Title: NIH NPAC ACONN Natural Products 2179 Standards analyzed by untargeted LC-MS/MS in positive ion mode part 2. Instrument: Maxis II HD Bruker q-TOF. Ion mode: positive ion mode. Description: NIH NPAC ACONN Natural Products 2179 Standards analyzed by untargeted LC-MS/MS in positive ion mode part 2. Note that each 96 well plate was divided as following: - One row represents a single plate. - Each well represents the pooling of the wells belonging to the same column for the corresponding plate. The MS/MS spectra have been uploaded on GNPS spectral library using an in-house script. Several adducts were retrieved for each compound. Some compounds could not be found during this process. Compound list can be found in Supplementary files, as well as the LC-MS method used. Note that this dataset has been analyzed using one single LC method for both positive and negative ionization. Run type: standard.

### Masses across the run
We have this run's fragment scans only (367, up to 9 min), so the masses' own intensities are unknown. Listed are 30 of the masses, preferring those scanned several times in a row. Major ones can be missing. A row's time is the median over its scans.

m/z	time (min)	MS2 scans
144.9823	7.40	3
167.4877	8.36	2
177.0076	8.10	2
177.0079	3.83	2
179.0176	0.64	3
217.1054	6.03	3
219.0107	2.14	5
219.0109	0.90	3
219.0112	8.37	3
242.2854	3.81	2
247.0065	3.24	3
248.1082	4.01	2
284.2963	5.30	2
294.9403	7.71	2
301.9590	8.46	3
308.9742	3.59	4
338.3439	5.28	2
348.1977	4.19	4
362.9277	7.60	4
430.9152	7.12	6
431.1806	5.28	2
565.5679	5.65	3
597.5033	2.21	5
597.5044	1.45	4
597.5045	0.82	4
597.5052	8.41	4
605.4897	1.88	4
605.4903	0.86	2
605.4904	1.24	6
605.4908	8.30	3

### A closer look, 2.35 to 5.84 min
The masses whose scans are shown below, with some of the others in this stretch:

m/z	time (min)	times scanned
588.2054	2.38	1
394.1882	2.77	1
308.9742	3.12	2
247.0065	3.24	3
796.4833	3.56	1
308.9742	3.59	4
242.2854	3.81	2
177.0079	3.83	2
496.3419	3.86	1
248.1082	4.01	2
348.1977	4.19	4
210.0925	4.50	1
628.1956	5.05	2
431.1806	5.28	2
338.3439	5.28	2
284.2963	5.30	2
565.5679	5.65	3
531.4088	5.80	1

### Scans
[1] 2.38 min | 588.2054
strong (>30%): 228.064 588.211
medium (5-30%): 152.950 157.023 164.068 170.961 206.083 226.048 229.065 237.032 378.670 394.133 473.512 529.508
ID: [M+Na]+ of C27H35NO12: Ipecoside, C=CC1C(OC2OC(CO)C(O)C(O)C2O)OC=C(C(=O)OC)C1CC1c2cc(O)c(O)cc2CCN1C(C)=O, or an isomer much like it. (p = 1.00) Class: Prenol lipids.

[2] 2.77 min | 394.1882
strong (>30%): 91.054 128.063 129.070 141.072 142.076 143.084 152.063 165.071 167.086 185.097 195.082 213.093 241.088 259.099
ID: Composition C20H28NO7+; not identified further. (p = 0.98) Class: Prenol lipids.

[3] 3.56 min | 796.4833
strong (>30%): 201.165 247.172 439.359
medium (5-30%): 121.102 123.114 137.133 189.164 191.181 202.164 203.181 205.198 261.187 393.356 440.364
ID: C42H70NO13+; most likely C42H66O13 as [M+NH4]+. No structure assigned. (p = 0.94). Class: Prenol lipids.
Ranked candidates for C42H66O13 [M+NH4]+:
  CC1OC(OC2C(OC3CCC4(C)C(CCC5(C)C4CC=C4C6CC(C)(C)CCC6(C(=O)O)CCC45C)C3(C)C)OC(C(=O)O)C(O)C2O)C(O)C(O)C1O (in silico) (0.08)
  CC1OC(OC2C(O)C(OC3CCC4(C)C(CCC5(C)C4CC=C4C6CC(C)(C)CCC6(C(=O)O)CCC45C)C3(C)C)OC(C(=O)O)C2O)C(O)C(O)C1O (0.06)
  CC1OC(OC2C(C(=O)O)OC(OC3CCC4(C)C(CCC5(C)C4CC=C4C6CC(C)(C)CCC6(C(=O)O)CCC45C)C3(C)C)C(O)C2O)C(O)C(O)C1O (0.03)
  not listed (0.83)

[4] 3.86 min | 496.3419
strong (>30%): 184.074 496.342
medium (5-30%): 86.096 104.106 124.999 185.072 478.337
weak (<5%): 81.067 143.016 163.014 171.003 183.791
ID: Composition C24H51NO7P+; not identified further. (p = 0.99) Class: Glycerophospholipids.

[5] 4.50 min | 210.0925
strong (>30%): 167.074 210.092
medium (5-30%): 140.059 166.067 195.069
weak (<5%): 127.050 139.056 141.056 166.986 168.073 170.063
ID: C14H12NO+; most likely C14H11NO as [M+H]+. No structure assigned. (p = 0.92)

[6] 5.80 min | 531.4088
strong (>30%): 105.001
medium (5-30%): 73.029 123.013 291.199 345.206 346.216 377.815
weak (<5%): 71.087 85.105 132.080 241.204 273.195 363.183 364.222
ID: C30H59O5S+; most likely C30H58O5S as [M+H]+. No structure assigned. (p = 0.95) Class: Carboxylic acids and derivatives.

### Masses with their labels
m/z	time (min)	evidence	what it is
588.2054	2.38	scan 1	Ipecoside or an isomer, C27H35NO12 [M+Na]+
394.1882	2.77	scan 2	C20H28NO7+
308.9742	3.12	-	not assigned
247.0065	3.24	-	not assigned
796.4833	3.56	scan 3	probably C42H66O13 [M+NH4]+
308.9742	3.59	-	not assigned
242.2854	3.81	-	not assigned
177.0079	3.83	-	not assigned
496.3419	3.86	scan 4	C24H51NO7P+
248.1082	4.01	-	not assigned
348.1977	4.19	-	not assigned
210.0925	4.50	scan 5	probably C14H11NO [M+H]+
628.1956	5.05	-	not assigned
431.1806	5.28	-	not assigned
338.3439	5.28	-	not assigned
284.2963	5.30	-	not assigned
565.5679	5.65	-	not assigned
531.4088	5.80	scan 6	probably C30H58O5S [M+H]+